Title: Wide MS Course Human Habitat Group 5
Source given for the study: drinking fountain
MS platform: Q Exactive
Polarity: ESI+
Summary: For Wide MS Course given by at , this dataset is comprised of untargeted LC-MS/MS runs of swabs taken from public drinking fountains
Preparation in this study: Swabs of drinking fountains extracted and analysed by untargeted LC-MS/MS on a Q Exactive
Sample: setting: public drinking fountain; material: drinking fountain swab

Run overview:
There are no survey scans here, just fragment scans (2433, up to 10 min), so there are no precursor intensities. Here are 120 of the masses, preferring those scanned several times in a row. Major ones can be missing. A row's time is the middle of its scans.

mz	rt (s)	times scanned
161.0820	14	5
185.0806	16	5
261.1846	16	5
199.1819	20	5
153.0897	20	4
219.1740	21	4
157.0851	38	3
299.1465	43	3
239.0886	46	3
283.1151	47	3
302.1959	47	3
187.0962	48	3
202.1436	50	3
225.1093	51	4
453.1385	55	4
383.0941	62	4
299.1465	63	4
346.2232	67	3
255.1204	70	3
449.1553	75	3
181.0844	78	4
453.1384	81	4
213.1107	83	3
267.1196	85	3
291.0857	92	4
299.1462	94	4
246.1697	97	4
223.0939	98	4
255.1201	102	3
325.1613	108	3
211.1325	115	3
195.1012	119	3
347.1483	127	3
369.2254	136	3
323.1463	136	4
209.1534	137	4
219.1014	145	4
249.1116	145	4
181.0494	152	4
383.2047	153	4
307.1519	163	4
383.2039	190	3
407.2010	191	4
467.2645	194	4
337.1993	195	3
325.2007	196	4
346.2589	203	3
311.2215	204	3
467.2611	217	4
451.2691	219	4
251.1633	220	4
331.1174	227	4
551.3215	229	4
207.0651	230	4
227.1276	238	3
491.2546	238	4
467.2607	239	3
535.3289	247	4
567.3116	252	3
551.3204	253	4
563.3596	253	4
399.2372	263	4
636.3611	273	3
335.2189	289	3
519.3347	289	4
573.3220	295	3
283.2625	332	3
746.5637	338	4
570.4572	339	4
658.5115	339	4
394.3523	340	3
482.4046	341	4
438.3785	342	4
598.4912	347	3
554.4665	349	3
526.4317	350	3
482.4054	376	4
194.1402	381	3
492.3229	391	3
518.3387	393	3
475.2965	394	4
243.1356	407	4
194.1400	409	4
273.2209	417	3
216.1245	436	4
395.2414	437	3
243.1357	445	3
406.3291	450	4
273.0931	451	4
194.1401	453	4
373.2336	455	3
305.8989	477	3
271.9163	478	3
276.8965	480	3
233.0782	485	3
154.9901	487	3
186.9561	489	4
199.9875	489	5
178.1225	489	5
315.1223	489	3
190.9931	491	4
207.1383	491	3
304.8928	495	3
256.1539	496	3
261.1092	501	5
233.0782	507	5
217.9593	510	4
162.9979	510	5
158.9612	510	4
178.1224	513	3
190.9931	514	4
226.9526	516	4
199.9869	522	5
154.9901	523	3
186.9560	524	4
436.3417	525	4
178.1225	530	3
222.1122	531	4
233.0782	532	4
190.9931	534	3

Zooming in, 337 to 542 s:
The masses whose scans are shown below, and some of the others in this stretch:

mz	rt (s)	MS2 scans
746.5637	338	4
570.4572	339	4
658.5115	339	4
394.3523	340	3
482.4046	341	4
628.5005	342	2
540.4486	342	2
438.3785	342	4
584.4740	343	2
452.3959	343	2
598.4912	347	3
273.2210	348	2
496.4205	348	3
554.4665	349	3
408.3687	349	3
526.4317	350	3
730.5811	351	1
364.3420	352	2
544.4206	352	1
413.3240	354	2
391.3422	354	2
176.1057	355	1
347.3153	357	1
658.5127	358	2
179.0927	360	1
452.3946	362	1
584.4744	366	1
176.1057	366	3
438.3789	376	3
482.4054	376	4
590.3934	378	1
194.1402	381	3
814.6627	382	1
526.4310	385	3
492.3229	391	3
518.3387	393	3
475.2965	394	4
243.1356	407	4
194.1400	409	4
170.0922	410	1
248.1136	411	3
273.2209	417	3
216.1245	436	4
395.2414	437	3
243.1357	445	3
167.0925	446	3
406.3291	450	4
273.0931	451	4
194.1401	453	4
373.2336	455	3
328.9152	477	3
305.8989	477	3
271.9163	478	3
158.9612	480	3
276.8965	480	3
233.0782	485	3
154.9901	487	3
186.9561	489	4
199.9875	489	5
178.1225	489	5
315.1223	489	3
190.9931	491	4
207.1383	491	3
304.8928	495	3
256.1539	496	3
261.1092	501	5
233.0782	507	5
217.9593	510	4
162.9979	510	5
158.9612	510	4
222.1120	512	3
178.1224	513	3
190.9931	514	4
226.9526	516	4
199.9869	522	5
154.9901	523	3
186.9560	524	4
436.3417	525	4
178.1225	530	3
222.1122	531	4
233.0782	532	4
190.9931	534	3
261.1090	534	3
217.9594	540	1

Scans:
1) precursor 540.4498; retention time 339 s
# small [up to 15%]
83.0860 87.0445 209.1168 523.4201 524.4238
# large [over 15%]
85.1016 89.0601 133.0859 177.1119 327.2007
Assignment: Ion formula probably C29H58N5O4+. The call may need more than this one scan. Confidence 0.64.
Assigned peaks: 83.0860 = C6H11+ | 85.1016 = C6H13+ | 87.0445 = C4H7O2+ | 209.1168 = C12H17O3+ | 523.4201 = C29H55N4O4+ (NH3 lost)

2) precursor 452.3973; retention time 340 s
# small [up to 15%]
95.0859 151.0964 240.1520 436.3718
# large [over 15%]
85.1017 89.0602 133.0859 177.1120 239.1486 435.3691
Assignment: Low-mass fragments fit 133.0859 C6H13O3+, 95.0859 C7H11+, 89.0602 C4H9O2+, 85.1017 C6H13+. No confident formula. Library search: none.

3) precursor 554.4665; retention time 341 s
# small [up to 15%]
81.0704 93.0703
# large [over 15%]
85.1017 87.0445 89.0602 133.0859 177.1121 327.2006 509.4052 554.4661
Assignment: Low-mass fragments fit 133.0859 C6H13O3+, 93.0703 C7H9+, 89.0602 C4H9O2+, 87.0445 C4H7O2+, 85.1017 C6H13+, 81.0704 C6H9+. No confident formula. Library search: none.

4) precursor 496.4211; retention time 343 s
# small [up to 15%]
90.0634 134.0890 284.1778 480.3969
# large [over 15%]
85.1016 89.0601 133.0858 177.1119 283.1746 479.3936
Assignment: Tentatively 3,6,9,12,15,18-Hexaoxadotriacontan-1-ol, CCCCCCCCCCCCCCOCCOCCOCCOCCOCCOCCO or a related isomer (C26H54O7, [M+NH4]+). Confidence 0.59.
Assigned peaks: 85.1016 = C6H13+ | 283.1746 = C12H27O7+ | 479.3936 = C26H55O7+ (NH3 lost)

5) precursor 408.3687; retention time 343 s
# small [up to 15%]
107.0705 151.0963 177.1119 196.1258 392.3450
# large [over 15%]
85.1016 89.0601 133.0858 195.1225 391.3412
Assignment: Tentatively 2-[2-[2-(2-tetradecoxyethoxy)ethoxy]ethoxy]ethanol, CCCCCCCCCCCCCCOCCOCCOCCOCCO or a related isomer (C22H46O5, [M+NH4]+). Confidence 0.69.
Assigned peaks: 85.1016 = C6H13+ | 107.0705 = C4H11O3+ | 151.0963 = C6H15O4+ | 195.1225 = C8H19O5+ | 391.3412 = C22H47O5+ (NH3 lost)

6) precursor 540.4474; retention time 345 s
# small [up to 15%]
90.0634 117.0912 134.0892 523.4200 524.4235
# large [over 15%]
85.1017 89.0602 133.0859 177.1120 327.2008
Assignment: Tentatively CCCCCCCCCCCCCCOCCOCCOCCOCCOCCOCCOCCO or a related isomer (C28H58O8, [M+NH4]+). Confidence 0.57.
Assigned peaks: 85.1017 = C6H13+ | 117.0912 = C6H13O2+ | 327.2008 = C14H31O8+ | 523.4200 = C28H59O8+ (NH3 lost)

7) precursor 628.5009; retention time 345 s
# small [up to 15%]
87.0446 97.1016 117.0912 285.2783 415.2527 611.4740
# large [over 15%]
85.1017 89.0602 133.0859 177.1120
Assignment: Tentatively CCCCCCCCCCCCCCOCCOCCOCCOCCOCCOCCOCCOCCOCCO or a related isomer (C32H66O10, [M+NH4]+). Confidence 0.62. Likely class: Organooxygen compounds.
Assigned peaks: 85.1017 = C6H13+ | 87.0446 = C4H7O2+ | 89.0602 = C4H9O2+ | 97.1016 = C7H13+ | 117.0912 = C6H13O2+ | 133.0859 = C6H13O3+ | 177.1120 = C8H17O4+ | 285.2783 = C18H37O2+ | 415.2527 = C18H39O10+ | 611.4740 = C32H67O10+ (NH3 lost)

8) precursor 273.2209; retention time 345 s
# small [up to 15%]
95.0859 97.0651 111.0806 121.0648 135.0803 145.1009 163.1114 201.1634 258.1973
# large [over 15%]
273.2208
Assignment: Ion C19H29O+, likely [M+H]+ of C19H28O; structure open. Confidence 0.91.
Assigned peaks: 95.0859 = C7H11+ | 97.0651 = C6H9O+ | 111.0806 = C7H11O+ | 121.0648 = C8H9O+ | 145.1009 = C11H13+ | 163.1114 = C11H15O+ | 201.1634 = C15H21+ (C4H8O lost) | 258.1973 = C18H26O+• | 273.2208 = C19H29O+ precursor

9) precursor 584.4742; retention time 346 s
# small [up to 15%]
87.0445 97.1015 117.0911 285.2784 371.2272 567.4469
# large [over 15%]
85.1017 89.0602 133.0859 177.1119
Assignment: Tentatively CCCCCCCCCCCCCCOCCOCCOCCOCCOCCOCCOCCOCCO or a related isomer (C30H62O9, [M+NH4]+). Confidence 0.65.
Assigned peaks: 85.1017 = C6H13+ | 87.0445 = C4H7O2+ | 89.0602 = C4H9O2+ | 97.1015 = C7H13+ | 117.0911 = C6H13O2+ | 133.0859 = C6H13O3+ | 177.1119 = C8H17O4+ | 285.2784 = C18H37O2+ | 371.2272 = C16H35O9+ | 567.4469 = C30H63O9+ (NH3 lost)

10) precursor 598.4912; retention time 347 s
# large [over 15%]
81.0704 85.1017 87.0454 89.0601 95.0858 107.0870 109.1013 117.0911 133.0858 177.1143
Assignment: Ion formula probably C31H68NO9+. The call may need more than this one scan. Confidence 0.52.
Chance of each structure for C31H64O9 [M+NH4]+: 0.20 CCCCCCCCCCCCCCCOCCOCCOCCOCCOCCOCCOCCOCCO | 0.80 other
Assigned peaks: 81.0704 = C6H9+ | 85.1017 = C6H13+ | 95.0858 = C7H11+ | 109.1013 = C8H13+ | 117.0911 = C6H13O2+

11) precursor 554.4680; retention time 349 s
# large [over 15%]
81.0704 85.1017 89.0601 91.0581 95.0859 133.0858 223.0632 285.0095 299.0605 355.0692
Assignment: Low-mass fragments fit 133.0858 C6H13O3+, 95.0859 C7H11+, 89.0601 C4H9O2+, 85.1017 C6H13+, 81.0704 C6H9+. No confident formula. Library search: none.

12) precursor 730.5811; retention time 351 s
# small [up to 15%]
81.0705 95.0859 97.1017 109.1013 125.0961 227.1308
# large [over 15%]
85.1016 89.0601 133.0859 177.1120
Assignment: Formula only (level 4): ion C41H80NO9+; adduct uncertain.
Assigned peaks: 81.0705 = C6H9+ | 85.1016 = C6H13+ | 95.0859 = C7H11+ | 97.1017 = C7H13+ | 109.1013 = C8H13+ | 227.1308 = C15H17NO+•

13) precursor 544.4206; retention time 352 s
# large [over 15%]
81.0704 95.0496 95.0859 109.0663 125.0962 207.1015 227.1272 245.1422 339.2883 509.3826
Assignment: The ion is C30H58NO7+. Confidence 0.95.
Assigned peaks: 81.0704 = C6H9+ | 95.0496 = C6H7O+ | 95.0859 = C7H11+ | 207.1015 = C12H15O3+ | 227.1272 = C12H19O4+ | 245.1422 = C15H19NO2+• | 339.2883 = C21H39O3+ | 509.3826 = C30H53O6+ (H2O + NH3 lost)

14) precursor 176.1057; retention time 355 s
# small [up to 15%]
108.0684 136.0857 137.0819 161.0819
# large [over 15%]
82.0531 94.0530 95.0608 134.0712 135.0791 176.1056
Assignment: Low-mass fragments fit 134.0712 C7H8N3+. No confident formula. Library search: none.

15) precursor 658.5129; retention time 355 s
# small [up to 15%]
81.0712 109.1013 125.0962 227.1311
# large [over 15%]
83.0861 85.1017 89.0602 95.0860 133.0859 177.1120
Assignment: Ion formula probably C33H72NO11+. Confidence 0.56.
Chance of each structure for C33H68O11 [M+NH4]+: 0.25 C13-Alcohol-10-ethoxylate, CCCCCCCCCCCCCOCCOCCOCCOCCOCCOCCOCCOCCOCCOCCO | 0.03 CC(C)CCCCCCCCCCOCCOCCOCCOCCOCCOCCOCCOCCOCCOCCO | 0.72 other
Assigned peaks: 83.0861 = C6H11+ | 85.1017 = C6H13+ | 89.0602 = C4H9O2+ | 95.0860 = C7H11+ | 109.1013 = C8H13+ | 133.0859 = C6H13O3+ | 177.1120 = C8H17O4+ | 227.1311 = C15H17NO+•

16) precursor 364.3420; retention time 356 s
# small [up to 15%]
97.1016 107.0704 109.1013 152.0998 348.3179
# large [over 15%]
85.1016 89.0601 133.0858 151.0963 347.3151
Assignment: Tentatively 2-[2-(2-tetradecoxyethoxy)ethoxy]ethanol, CCCCCCCCCCCCCCOCCOCCOCCO or a related isomer (C20H42O4, [M+NH4]+). Confidence 0.61.
Assigned peaks: 85.1016 = C6H13+ | 97.1016 = C7H13+ | 107.0704 = C4H11O3+ | 109.1013 = C8H13+ | 151.0963 = C6H15O4+ | 347.3151 = C20H43O4+ (NH3 lost)

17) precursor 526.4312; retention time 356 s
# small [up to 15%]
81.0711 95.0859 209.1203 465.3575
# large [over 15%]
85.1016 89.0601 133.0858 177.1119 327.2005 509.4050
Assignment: Ion C27H60NO8+, likely [M+NH4]+ of C27H56O8; structure open. This scan alone may not settle the call. Confidence 0.89.
Assigned peaks: 85.1016 = C6H13+ | 95.0859 = C7H11+ | 327.2005 = C14H31O8+ | 509.4050 = C27H57O8+ (NH3 lost)

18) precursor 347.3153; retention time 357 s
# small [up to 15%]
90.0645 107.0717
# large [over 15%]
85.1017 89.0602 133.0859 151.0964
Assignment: Elutes with scan 16, and together they fit one molecule, C20H42O4, as [M+NH4]+ there and [M+H]+ here. [M+H]+ of C20H42O4; probably 2-[2-(2-tetradecoxyethoxy)ethoxy]ethanol, CCCCCCCCCCCCCCOCCOCCOCCO or a near isomer. Confidence 0.72.
Assigned peaks: 85.1017 = C6H13+ | 151.0964 = C6H15O4+

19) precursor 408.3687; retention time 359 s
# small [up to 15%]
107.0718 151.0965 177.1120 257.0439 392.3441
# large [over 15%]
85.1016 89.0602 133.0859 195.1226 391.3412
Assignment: Tentatively 2-[2-[2-(2-tetradecoxyethoxy)ethoxy]ethoxy]ethanol, CCCCCCCCCCCCCCOCCOCCOCCOCCO or a related isomer (C22H46O5, [M+NH4]+). Confidence 0.69.
Assigned peaks: 85.1016 = C6H13+ | 151.0965 = C6H15O4+ | 195.1226 = C8H19O5+ | 391.3412 = C22H47O5+ (NH3 lost)

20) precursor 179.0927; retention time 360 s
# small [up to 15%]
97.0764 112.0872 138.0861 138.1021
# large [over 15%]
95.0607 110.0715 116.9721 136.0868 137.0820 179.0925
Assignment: Ion C8H11N4O+, likely [M+H]+ of C8H10N4O; structure open. Confidence 0.83.
Assigned peaks: 95.0607 = C5H7N2+ (C3H4N2O lost) | 97.0764 = C5H9N2+ (C3H2N2O lost) | 110.0715 = C5H8N3+ (C3H3NO lost) | 112.0872 = C5H10N3+ (C3HNO lost) | 136.0868 = C7H10N3+ (HNCO lost) | 137.0820 = C6H9N4+ (C2H2O lost) | 179.0925 = C8H11N4O+ precursor

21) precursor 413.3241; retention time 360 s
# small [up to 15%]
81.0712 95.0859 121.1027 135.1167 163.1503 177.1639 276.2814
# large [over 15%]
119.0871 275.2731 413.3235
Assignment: This mass peaks at the same time as that of scan 5, and the two masses fit one molecule, C22H46O5, as [M+NH4]+ there and [M+Na]+ here. That would make the ion C22H46NaO5+.

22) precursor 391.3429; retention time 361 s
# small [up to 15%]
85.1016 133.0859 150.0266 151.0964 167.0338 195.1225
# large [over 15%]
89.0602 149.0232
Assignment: The ion is C22H47O5+. Possibly formed in the source.

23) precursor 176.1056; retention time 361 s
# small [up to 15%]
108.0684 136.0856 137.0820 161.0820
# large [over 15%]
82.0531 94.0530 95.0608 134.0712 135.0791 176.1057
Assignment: Low-mass fragments fit 161.0820 C8H9N4+, 137.0820 C6H9N4+, 134.0712 C7H8N3+. No confident formula. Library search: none.

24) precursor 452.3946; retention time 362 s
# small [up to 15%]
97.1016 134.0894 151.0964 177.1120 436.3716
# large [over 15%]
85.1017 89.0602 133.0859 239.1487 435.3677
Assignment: Tentatively CCCCCCCCCCCCCCOCCOCCOCCOCCOCCO or a related isomer (C24H50O6, [M+NH4]+). Confidence 0.55. Likely class: Organooxygen compounds.
Assigned peaks: 85.1017 = C6H13+ | 97.1016 = C7H13+ | 151.0964 = C6H15O4+ | 239.1487 = C10H23O6+ | 435.3677 = C24H51O6+ (NH3 lost)

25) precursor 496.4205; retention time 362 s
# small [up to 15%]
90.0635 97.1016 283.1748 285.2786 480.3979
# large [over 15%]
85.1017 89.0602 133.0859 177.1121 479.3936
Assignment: Tentatively 3,6,9,12,15,18-Hexaoxadotriacontan-1-ol, CCCCCCCCCCCCCCOCCOCCOCCOCCOCCOCCO or a related isomer (C26H54O7, [M+NH4]+). Confidence 0.59. Likely class: Organooxygen compounds.
Assigned peaks: 85.1017 = C6H13+ | 97.1016 = C7H13+ | 283.1748 = C12H27O7+ | 479.3936 = C26H55O7+ (NH3 lost)

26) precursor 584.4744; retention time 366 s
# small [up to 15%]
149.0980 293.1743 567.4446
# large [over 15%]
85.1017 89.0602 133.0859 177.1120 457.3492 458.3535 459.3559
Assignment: Ion C30H66NO9+, likely [M+NH4]+ of C30H62O9; structure open. This scan alone may not settle the call. Confidence 0.89.
Chance of each structure for C30H62O9 [M+NH4]+: 0.37 CCCCCCCCCCCCCCOCCOCCOCCOCCOCCOCCOCCOCCO | 0.63 other
Assigned peaks: 85.1017 = C6H13+ | 89.0602 = C4H9O2+ | 133.0859 = C6H13O3+ | 177.1120 = C8H17O4+ | 293.1743 = C17H25O4+ | 567.4446 = C30H63O9+ (NH3 lost)

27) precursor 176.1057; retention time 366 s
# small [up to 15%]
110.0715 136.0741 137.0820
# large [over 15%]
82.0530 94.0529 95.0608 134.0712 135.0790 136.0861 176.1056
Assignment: Low-mass fragments fit 137.0820 C6H9N4+, 134.0712 C7H8N3+, 110.0715 C5H8N3+. No confident formula. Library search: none.

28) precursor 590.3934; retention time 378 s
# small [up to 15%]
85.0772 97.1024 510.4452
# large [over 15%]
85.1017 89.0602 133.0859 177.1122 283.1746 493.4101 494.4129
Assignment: Ion formula probably C27H60NO10S+. Confidence 0.63.
Chance of each structure for C27H56O10S [M+NH4]+: 0.49 CCCCCCCCCCCCCCCOCCOCCOCCOCCOCCOCCOS(=O)(=O)O | 0.51 other
Assigned peaks: 85.1017 = C6H13+ | 89.0602 = C4H9O2+ | 133.0859 = C6H13O3+ | 177.1122 = C8H17O4+ | 283.1746 = C12H27O7+ | 493.4101 = C27H57O7+ (H3NO3S lost)

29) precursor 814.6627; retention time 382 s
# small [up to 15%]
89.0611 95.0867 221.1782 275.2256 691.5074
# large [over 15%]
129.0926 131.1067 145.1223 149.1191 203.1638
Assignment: Low-mass fragments fit 145.1223 C8H17O2+, 131.1067 C7H15O2+. No confident formula. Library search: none.

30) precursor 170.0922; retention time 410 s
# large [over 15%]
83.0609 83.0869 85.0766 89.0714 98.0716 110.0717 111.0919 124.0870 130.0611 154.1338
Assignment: Ion C7H12N3O2+, likely [M+H]+ of C7H11N3O2; structure open. Confidence 0.82.
Assigned peaks: 83.0609 = C4H7N2+ (C3H5NO2 lost) | 85.0766 = C4H9N2+ (C3H3NO2 lost) | 89.0714 = C3H9N2O+ (C4H3NO lost) | 98.0716 = C4H8N3+ (C3H4O2 lost) | 110.0717 = C5H8N3+ (C2H4O2 lost) | 111.0919 = C6H11N2+ (CHNO2 lost) | 124.0870 = C6H10N3+ (CH2O2 lost) | 130.0611 = C4H8N3O2+ (C3H4 lost)

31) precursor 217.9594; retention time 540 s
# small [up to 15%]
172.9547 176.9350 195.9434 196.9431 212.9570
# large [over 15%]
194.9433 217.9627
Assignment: Likely inorganic or metal-containing ion. Confidence 0.80.

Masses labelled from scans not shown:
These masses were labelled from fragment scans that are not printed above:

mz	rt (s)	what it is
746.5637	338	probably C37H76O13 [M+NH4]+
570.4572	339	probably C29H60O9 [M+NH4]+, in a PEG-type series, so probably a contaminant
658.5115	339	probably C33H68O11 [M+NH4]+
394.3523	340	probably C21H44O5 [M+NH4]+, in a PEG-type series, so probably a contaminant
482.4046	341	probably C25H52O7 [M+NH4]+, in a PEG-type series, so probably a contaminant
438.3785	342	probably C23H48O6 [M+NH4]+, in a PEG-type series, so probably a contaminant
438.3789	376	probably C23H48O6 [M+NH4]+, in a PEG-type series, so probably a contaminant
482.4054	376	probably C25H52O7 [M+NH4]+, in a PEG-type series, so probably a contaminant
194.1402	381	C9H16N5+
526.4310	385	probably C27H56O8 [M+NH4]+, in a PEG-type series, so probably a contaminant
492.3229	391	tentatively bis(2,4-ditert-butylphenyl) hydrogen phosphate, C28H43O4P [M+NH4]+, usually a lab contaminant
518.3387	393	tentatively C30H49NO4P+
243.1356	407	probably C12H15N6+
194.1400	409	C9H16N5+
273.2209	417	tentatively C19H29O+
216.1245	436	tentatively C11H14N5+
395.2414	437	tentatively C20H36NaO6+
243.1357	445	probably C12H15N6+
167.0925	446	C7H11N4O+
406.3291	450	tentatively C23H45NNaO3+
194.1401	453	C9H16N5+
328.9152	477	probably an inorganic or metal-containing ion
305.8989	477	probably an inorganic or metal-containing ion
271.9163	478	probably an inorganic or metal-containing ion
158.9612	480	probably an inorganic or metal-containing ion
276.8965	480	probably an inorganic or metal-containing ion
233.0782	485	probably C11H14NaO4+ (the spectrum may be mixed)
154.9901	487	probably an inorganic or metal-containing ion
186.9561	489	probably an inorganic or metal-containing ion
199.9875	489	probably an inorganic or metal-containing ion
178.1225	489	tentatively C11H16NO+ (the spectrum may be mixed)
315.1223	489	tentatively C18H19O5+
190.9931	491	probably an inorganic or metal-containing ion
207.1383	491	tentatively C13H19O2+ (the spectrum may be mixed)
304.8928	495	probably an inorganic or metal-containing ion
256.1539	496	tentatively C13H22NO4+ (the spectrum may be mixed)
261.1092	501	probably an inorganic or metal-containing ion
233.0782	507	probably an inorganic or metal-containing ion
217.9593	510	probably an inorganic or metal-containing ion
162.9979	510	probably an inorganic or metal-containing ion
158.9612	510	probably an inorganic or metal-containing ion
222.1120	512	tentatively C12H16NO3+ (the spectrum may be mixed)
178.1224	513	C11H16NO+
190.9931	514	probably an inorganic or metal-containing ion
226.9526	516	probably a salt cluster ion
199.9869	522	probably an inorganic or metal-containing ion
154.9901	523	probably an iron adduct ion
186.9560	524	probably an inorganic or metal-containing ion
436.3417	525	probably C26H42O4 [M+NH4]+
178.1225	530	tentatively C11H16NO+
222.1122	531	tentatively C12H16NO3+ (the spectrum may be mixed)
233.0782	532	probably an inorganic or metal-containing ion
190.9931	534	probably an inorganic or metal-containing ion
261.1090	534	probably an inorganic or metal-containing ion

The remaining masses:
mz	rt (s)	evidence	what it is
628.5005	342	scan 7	tentatively CCCCCCCCCCCCCCOCCOCCOCCOCCOCCOCCOCCOCCOCCO or an isomer, C32H66O10 [M+NH4]+, usually a lab contaminant
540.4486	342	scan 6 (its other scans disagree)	tentatively CCCCCCCCCCCCCCOCCOCCOCCOCCOCCOCCOCCO or an isomer, C28H58O8 [M+NH4]+, usually a lab contaminant
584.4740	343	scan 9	tentatively CCCCCCCCCCCCCCOCCOCCOCCOCCOCCOCCOCCOCCO or an isomer, C30H62O9 [M+NH4]+, usually a lab contaminant
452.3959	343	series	probably a PEG-type polymer or detergent, in a series with steps of C2H4O
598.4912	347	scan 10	tentatively C31H68NO9+, in a PEG-type series, so probably a contaminant
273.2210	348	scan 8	probably C19H28O [M+H]+
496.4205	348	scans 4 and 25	tentatively 3,6,9,12,15,18-Hexaoxadotriacontan-1-ol or an isomer, C26H54O7 [M+NH4]+, usually a lab contaminant
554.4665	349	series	probably a PEG-type polymer or detergent, in a series with steps of C2H4O
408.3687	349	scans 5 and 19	tentatively 2-[2-[2-(2-tetradecoxyethoxy)ethoxy]ethoxy]ethanol or an isomer, C22H46O5 [M+NH4]+, usually a lab contaminant
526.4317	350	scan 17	probably C27H56O8 [M+NH4]+, in a PEG-type series, so probably a contaminant
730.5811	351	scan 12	C41H80NO9+
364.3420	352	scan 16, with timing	probably [M+NH4]+ of the molecule that gives 347.3153 (likely 2-[2-(2-tetradecoxyethoxy)ethoxy]ethanol or an isomer), usually a lab contaminant
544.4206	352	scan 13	C30H58NO7+
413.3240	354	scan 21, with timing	probably [M+Na]+ of the molecule that gives 408.3687 (C22H46O5), usually a lab contaminant
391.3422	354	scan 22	probably C22H47O5+
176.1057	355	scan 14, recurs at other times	unknown (perhaps background, or a peak's tail)
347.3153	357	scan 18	likely 2-[2-(2-tetradecoxyethoxy)ethoxy]ethanol or an isomer, C20H42O4 [M+H]+, usually a lab contaminant
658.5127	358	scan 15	tentatively C33H72NO11+
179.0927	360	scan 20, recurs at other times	probably C8H10N4O [M+H]+ (perhaps background, or a peak's tail)
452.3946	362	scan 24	tentatively CCCCCCCCCCCCCCOCCOCCOCCOCCOCCO or an isomer, C24H50O6 [M+NH4]+, usually a lab contaminant
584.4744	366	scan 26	probably C30H62O9 [M+NH4]+, in a PEG-type series, so probably a contaminant
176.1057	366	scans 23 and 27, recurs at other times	unknown (perhaps background, or a peak's tail)
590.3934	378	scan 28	tentatively C27H60NO10S+
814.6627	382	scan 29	unknown
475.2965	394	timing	probably [M+H]+ of the molecule that gives 492.3229 (C28H43O4P), usually a lab contaminant
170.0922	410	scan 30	probably C7H11N3O2 [M+H]+
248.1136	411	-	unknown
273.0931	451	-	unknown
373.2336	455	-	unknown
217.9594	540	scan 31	probably an inorganic or metal-containing ion

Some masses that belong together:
- At 349 s, 2 masses probably come from one molecule, tentatively 2-[2-[2-(2-tetradecoxyethoxy)ethoxy]ethoxy]ethanol or an isomer (C22H46O5), usually a lab contaminant: 408.3687 [M+NH4]+ and 413.3240 [M+Na]+.
- At 357 s, 2 masses probably come from one molecule, likely 2-[2-(2-tetradecoxyethoxy)ethoxy]ethanol or an isomer (C20H42O4), usually a lab contaminant: 347.3153 [M+H]+ and 364.3420 [M+NH4]+.
- At 391 s, 2 masses probably come from one molecule, tentatively bis(2,4-ditert-butylphenyl) hydrogen phosphate (C28H43O4P), usually a lab contaminant: 492.3229 [M+NH4]+ and 475.2965 [M+H]+.